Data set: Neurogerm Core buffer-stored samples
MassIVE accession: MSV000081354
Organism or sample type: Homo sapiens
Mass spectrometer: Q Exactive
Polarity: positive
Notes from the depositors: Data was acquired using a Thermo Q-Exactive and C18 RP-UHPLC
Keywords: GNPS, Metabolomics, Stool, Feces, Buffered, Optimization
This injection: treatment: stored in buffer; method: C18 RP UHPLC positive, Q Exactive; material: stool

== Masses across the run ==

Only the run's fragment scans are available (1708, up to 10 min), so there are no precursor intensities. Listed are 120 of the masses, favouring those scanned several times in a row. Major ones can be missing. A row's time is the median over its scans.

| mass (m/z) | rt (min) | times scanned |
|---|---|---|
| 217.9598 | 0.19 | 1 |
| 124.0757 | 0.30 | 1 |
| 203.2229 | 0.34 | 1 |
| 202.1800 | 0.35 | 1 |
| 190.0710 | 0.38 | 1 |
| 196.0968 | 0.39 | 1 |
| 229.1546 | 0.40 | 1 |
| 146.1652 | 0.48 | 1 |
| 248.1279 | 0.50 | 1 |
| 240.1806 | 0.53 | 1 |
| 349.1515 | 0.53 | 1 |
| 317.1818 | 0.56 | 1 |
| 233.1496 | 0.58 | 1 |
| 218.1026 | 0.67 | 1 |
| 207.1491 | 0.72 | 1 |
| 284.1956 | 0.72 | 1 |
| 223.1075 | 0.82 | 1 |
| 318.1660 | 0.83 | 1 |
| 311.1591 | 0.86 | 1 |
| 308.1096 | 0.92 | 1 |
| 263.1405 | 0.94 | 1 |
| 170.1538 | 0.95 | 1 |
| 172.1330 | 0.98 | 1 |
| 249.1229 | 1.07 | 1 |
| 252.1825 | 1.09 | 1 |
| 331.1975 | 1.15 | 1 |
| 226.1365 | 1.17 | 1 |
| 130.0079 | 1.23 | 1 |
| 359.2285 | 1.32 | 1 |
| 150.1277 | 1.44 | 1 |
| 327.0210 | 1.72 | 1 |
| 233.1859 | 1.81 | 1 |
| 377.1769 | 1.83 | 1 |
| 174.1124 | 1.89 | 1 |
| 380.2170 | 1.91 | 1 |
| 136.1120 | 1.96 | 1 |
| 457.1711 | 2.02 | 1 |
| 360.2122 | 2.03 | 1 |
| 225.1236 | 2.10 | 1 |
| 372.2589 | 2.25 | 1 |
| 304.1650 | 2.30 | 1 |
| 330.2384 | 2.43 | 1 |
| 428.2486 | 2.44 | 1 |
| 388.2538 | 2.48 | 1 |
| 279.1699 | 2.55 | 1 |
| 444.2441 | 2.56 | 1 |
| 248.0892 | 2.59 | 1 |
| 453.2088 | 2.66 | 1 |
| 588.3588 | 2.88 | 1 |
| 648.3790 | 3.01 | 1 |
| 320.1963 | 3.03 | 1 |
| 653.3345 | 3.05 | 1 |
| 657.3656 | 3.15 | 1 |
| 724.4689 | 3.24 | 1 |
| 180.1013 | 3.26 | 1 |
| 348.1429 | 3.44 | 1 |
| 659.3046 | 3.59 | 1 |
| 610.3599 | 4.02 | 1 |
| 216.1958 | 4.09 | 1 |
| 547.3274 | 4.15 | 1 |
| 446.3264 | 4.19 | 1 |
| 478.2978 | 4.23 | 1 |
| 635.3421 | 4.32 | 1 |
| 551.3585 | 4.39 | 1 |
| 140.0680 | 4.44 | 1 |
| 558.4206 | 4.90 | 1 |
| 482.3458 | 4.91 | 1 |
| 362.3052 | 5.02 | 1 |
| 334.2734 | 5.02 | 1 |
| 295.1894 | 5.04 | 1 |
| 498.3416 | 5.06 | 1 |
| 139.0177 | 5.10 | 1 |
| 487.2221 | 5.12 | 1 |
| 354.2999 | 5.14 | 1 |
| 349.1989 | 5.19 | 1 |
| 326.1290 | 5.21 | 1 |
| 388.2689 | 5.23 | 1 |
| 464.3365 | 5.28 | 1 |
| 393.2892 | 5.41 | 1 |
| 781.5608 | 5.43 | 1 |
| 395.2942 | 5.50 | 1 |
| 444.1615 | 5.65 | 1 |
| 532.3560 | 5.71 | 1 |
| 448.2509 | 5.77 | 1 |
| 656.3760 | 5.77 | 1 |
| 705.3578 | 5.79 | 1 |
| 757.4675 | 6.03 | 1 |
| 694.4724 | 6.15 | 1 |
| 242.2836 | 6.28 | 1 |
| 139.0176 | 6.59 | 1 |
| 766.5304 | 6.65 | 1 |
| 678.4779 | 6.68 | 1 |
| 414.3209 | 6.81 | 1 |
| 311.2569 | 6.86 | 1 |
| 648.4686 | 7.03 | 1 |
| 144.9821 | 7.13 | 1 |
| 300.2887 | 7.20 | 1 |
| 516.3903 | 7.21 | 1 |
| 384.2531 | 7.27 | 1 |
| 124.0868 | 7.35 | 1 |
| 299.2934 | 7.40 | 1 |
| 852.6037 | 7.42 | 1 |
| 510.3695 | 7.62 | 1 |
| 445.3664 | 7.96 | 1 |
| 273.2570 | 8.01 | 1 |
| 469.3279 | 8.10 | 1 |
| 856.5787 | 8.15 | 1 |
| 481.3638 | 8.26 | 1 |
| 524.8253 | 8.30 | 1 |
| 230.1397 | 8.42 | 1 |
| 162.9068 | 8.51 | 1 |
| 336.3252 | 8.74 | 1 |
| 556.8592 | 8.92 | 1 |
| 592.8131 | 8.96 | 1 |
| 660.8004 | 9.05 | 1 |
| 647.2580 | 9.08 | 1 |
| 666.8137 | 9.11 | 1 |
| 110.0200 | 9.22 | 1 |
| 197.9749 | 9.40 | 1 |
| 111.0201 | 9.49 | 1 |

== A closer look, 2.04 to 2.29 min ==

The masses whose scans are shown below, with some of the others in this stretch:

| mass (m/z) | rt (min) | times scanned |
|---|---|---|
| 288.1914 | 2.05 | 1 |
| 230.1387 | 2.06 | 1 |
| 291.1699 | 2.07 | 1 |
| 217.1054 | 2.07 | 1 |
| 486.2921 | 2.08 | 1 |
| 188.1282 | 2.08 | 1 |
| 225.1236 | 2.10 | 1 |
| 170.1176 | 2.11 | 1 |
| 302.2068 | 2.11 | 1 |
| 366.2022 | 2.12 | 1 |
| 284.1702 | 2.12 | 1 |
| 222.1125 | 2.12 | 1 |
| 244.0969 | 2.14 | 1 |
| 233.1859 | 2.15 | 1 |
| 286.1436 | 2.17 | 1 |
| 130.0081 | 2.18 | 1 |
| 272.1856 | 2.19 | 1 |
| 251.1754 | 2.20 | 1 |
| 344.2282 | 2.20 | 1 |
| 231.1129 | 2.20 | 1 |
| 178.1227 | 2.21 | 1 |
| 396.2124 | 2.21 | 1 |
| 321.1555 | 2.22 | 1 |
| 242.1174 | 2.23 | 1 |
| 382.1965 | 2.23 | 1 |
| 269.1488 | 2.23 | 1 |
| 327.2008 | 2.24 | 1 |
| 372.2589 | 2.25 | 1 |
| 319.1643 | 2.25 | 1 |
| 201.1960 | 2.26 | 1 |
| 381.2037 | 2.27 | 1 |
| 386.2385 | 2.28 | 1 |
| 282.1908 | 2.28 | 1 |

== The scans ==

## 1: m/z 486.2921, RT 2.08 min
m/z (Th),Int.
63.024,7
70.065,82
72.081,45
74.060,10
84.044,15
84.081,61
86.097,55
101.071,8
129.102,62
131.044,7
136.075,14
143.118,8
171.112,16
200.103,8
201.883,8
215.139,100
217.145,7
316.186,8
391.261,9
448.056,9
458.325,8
C22H40N5O7+; most likely C22H39N5O7 as [M+H]+. No structure assigned.

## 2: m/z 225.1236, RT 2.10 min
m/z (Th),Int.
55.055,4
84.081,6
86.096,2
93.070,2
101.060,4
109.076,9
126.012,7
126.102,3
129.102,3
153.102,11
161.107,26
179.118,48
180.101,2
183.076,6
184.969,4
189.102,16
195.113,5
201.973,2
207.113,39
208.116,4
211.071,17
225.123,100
C11H17N2O3+; most likely C11H16N2O3 as [M+H]+. No structure assigned.

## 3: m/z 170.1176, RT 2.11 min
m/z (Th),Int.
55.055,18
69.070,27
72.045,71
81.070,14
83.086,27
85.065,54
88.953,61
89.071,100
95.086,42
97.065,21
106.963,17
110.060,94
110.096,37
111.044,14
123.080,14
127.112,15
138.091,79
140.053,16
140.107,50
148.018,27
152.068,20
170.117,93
Losses from the precursor: CH2O to 140.107, CH4O to 138.091, C2H4O2 to 110.096, C2H5NO2 to 95.086. Best ion formula, uncertain: C9H16NO2+.

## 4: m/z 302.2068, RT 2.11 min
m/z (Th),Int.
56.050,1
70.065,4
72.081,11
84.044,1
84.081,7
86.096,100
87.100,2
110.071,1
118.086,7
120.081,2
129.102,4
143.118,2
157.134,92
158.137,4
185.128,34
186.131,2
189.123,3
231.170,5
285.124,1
Tentatively Ala-Ile-Val, CCC(C)C(NC(=O)C(C)N)C(=O)NC(C(=O)O)C(C)C or a related isomer (C14H27N3O4, [M+H]+).

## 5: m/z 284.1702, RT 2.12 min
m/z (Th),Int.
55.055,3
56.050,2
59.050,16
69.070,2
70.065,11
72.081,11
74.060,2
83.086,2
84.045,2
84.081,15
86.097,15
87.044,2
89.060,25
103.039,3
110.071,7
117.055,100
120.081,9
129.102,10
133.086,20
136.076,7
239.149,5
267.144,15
C11H26NO7+; most likely C11H22O7 as [M+NH4]+. No structure assigned.
Ranked candidates for C11H22O7 [M+NH4]+: O=COCCOCCOCCOCCOCCO (in silico): 0.13; COC(=O)COCCOCCOCCOCCO: 0.06; none of these: 0.81

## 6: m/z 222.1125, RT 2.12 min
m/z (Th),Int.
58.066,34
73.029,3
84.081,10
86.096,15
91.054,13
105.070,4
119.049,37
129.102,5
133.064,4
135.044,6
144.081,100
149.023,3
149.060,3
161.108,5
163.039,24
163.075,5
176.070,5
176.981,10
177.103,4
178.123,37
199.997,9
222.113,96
Composition C12H16NO3+; not identified further.

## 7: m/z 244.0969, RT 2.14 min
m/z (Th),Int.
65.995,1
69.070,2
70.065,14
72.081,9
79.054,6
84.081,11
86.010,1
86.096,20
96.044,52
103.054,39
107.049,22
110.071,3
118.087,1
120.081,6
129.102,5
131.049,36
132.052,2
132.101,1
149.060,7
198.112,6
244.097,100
Best ion formula, uncertain: C14H14NO3+.

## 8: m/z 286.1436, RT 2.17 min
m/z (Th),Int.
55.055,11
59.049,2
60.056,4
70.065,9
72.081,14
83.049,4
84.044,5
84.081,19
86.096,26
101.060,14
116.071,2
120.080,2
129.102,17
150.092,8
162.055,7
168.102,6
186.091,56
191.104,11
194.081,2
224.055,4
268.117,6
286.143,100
Best ion formula, uncertain: C17H20NO3+.

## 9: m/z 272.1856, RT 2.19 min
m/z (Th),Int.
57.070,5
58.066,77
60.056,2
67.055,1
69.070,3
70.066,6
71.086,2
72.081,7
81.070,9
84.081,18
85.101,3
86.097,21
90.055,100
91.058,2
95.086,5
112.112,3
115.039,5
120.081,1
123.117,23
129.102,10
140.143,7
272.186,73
C14H26NO4+; most likely C14H25NO4 as [M+H]+. No structure assigned.
Ranked candidates for C14H25NO4 [M+H]+: CC1(C)CC(OC(=O)CCCC(=O)O)CC(C)(C)N1: 0.28; COC(=O)CCC(=O)OC1CC(C)(C)NC(C)(C)C1: 0.18; CC(CC(=O)OC1CC(C)(C)NC(C)(C)C1)C(=O)O: 0.04; none of these: 0.50

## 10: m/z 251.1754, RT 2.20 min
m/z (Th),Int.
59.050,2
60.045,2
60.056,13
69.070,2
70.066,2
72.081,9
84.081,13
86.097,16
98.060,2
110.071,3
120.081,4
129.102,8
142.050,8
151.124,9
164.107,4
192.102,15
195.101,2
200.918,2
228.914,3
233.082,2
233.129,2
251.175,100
Composition C14H23N2O2+; not identified further.

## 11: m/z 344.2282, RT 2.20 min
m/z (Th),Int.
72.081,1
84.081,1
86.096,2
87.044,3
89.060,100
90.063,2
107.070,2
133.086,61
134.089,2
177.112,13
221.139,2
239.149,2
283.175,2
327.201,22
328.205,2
C14H30O8, seen as [M+NH4]+; assigned to heptaethylene glycol, OCCOCCOCCOCCOCCOCCOCCO. Class: Organooxygen compounds.
Ranked candidates for C14H30O8 [M+NH4]+: heptaethylene glycol, OCCOCCOCCOCCOCCOCCOCCO: 0.96; none of these: 0.04

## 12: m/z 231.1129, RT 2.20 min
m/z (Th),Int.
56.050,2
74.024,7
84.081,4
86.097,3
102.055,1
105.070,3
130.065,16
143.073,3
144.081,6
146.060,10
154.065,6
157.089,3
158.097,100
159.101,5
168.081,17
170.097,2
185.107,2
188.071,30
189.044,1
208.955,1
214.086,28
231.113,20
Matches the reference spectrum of Tetrahydroharman-3-carboxylic acid. Formula C13H14N2O2, ion [M+H]+, structure CC1NC(C(=O)O)Cc2c1[nH]c1ccccc21. No standard was run, so an isomer is possible. Compound class: Alkaloids and derivatives > Harmala alkaloids.

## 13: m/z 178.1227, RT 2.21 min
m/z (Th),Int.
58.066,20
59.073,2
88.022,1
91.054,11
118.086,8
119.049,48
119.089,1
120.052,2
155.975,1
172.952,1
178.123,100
Composition C11H16NO+; not identified further. Class: Benzene and substituted derivatives.
Ranked candidates for C11H16NO [M]+: (3-formylphenyl)methyl-trimethylazanium, C[N+](C)(C)Cc1cccc(C=O)c1: 0.34; (2-formylphenyl)methyl-trimethylazanium, C[N+](C)(C)Cc1ccccc1C=O: 0.27; trimethyl(phenacyl)azanium, C[N+](C)(C)CC(=O)c1ccccc1: 0.16; (4-formylphenyl)methyl-trimethylazanium, C[N+](C)(C)Cc1ccc(C=O)cc1: 0.04; none of these: 0.19

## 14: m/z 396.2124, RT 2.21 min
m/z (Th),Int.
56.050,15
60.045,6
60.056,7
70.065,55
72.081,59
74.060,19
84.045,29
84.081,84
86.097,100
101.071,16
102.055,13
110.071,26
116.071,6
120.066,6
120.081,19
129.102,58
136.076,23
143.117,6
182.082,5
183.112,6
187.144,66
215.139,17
C19H30N3O6+; most likely C19H29N3O6 as [M+H]+. No structure assigned. Class: Polypeptides.
Ranked candidates for C19H29N3O6 [M+H]+: Leu-Thr-Tyr, CC(C)CC(N)C(=O)NC(C(=O)NC(Cc1ccc(O)cc1)C(=O)O)C(C)O: 0.08; Thr-Leu-Tyr, CC(C)CC(NC(=O)C(N)C(C)O)C(=O)NC(Cc1ccc(O)cc1)C(=O)O: 0.03; none of these: 0.89

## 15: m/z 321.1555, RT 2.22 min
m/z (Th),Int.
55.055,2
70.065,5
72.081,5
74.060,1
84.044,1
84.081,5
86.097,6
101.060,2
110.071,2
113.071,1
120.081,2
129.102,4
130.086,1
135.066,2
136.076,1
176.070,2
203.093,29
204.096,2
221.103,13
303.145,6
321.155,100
C15H21N4O4+ fits the precursor's mass; [M+H]+ of C15H20N4O4. Structure not assigned.

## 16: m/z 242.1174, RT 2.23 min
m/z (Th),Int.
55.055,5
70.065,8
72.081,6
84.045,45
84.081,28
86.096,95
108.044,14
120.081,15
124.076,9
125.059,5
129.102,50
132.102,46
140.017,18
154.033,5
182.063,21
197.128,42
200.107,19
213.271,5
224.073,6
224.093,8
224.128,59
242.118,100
Losses from the precursor: C2H2O to 200.107. Small ions: 132.102 C6H14NO2+, 120.081 C8H10N+, 86.096 C5H12N+, 84.081 C5H10N+, 84.045 C4H6NO+. Often a marker: 120.081 (phenylalanine immonium), 86.096 (leucine or isoleucine immonium), 84.081 (lysine or pipecolate immonium); isomers are possible.

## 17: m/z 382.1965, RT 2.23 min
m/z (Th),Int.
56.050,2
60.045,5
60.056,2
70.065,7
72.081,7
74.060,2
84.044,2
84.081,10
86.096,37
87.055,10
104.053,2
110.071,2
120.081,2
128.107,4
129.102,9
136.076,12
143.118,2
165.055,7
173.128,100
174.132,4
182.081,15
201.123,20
C18H28N3O6+; most likely C18H27N3O6 as [M+H]+. No structure assigned. Class: Polypeptides.

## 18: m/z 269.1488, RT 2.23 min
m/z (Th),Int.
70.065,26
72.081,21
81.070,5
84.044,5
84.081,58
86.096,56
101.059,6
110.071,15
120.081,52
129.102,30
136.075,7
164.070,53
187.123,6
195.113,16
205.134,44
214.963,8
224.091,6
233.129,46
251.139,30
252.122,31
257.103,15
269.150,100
Best ion formula, uncertain: C13H21N2O4+.

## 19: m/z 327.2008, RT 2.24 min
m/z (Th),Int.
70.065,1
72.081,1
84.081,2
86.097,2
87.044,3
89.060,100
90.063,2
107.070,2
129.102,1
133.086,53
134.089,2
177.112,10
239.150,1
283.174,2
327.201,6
Elutes with scan 11, and the two masses fit one molecule, C14H30O8, as [M+NH4]+ there and [M+H]+ here. C14H30O8, seen as [M+H]+; assigned to heptaethylene glycol, OCCOCCOCCOCCOCCOCCOCCO. Class: Organooxygen compounds.
Ranked candidates for C14H30O8 [M+H]+: heptaethylene glycol, OCCOCCOCCOCCOCCOCCOCCO: 0.98; none of these: 0.02

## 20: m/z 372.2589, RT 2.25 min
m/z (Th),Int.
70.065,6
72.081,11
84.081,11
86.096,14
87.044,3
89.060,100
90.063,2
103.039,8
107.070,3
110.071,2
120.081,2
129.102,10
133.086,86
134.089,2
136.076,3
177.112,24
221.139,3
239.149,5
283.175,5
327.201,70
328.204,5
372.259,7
Losses from the precursor: C2H7N to 327.201. C16H38NO8+; most likely C16H34O8 as [M+NH4]+. No structure assigned. Class: Organooxygen compounds.

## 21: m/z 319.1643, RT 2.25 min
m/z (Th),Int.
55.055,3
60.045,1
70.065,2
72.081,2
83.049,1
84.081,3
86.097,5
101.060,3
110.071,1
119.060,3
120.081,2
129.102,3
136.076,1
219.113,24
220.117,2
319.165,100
Best ion formula, uncertain: C17H23N2O4+.
Ranked candidates for C17H23N2O4 [M]+: O=C(O)CCCCn1c[n+](CCCCC(=O)O)c2ccccc21 (in silico): 0.15; none of these: 0.85

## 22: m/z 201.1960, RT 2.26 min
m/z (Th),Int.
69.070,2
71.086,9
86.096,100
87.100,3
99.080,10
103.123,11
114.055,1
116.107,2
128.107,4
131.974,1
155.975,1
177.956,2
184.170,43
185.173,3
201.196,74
[M+H]+ of C11H24N2O; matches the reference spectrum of CCCCCC(=O)NCCCCCN.

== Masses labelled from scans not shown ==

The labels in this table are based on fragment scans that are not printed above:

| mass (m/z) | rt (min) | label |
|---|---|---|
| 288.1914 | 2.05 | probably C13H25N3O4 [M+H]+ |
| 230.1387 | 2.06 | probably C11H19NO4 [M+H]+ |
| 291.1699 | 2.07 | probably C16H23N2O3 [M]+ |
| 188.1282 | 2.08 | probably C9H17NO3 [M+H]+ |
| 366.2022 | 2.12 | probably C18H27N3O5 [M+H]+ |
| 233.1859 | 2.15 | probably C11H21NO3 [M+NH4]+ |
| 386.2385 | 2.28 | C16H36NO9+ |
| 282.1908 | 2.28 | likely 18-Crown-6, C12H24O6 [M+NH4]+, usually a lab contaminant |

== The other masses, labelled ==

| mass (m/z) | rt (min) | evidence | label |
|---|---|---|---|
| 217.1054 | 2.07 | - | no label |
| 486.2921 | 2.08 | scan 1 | probably C22H39N5O7 [M+H]+ |
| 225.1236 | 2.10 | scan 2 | probably C11H16N2O3 [M+H]+ |
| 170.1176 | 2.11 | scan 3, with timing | probably [M+H-H2O]+ of the molecule that gives 188.1282 (C9H17NO3) |
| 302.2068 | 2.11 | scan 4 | tentatively Ala-Ile-Val or an isomer, C14H27N3O4 [M+H]+ |
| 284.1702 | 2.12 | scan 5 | probably C11H22O7 [M+NH4]+ |
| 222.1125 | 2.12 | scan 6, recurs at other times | C12H16NO3+ (perhaps background, or a peak's tail) |
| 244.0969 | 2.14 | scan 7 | tentatively C14H14NO3+ |
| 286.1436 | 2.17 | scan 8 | tentatively C17H20NO3+ |
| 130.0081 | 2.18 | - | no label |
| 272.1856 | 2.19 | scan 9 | probably C14H25NO4 [M+H]+ |
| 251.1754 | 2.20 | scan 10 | C14H23N2O2+ |
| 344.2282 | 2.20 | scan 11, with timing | probably [M+NH4]+ of the molecule that gives 327.2008 (heptaethylene glycol), usually a lab contaminant |
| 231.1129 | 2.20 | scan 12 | putatively Tetrahydroharman-3-carboxylic acid, C13H14N2O2 [M+H]+ |
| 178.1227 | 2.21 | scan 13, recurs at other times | C11H16NO+ (perhaps background, or a peak's tail) |
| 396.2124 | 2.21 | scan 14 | probably C19H29N3O6 [M+H]+ |
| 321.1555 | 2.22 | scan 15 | probably C15H20N4O4 [M+H]+ |
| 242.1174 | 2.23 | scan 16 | no label |
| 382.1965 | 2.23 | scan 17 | probably C18H27N3O6 [M+H]+ |
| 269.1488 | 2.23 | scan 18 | tentatively C13H21N2O4+ |
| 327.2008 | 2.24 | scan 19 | heptaethylene glycol, C14H30O8 [M+H]+, usually a lab contaminant |
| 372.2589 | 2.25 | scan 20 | probably C16H34O8 [M+NH4]+, in a PEG-type series, so probably a contaminant |
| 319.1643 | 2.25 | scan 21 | tentatively C17H23N2O4+ |
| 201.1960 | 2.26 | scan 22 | putatively CCCCCC(=O)NCCCCCN, C11H24N2O [M+H]+ |
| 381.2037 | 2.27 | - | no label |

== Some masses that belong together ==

- At 2.08 min, 2 masses probably come from one molecule, C9H17NO3: 188.1282 [M+H]+ and 170.1176 [M+H-H2O]+.
- At 2.24 min, 2 masses probably come from one molecule, heptaethylene glycol (C14H30O8), usually a lab contaminant: 327.2008 [M+H]+ and 344.2282 [M+NH4]+.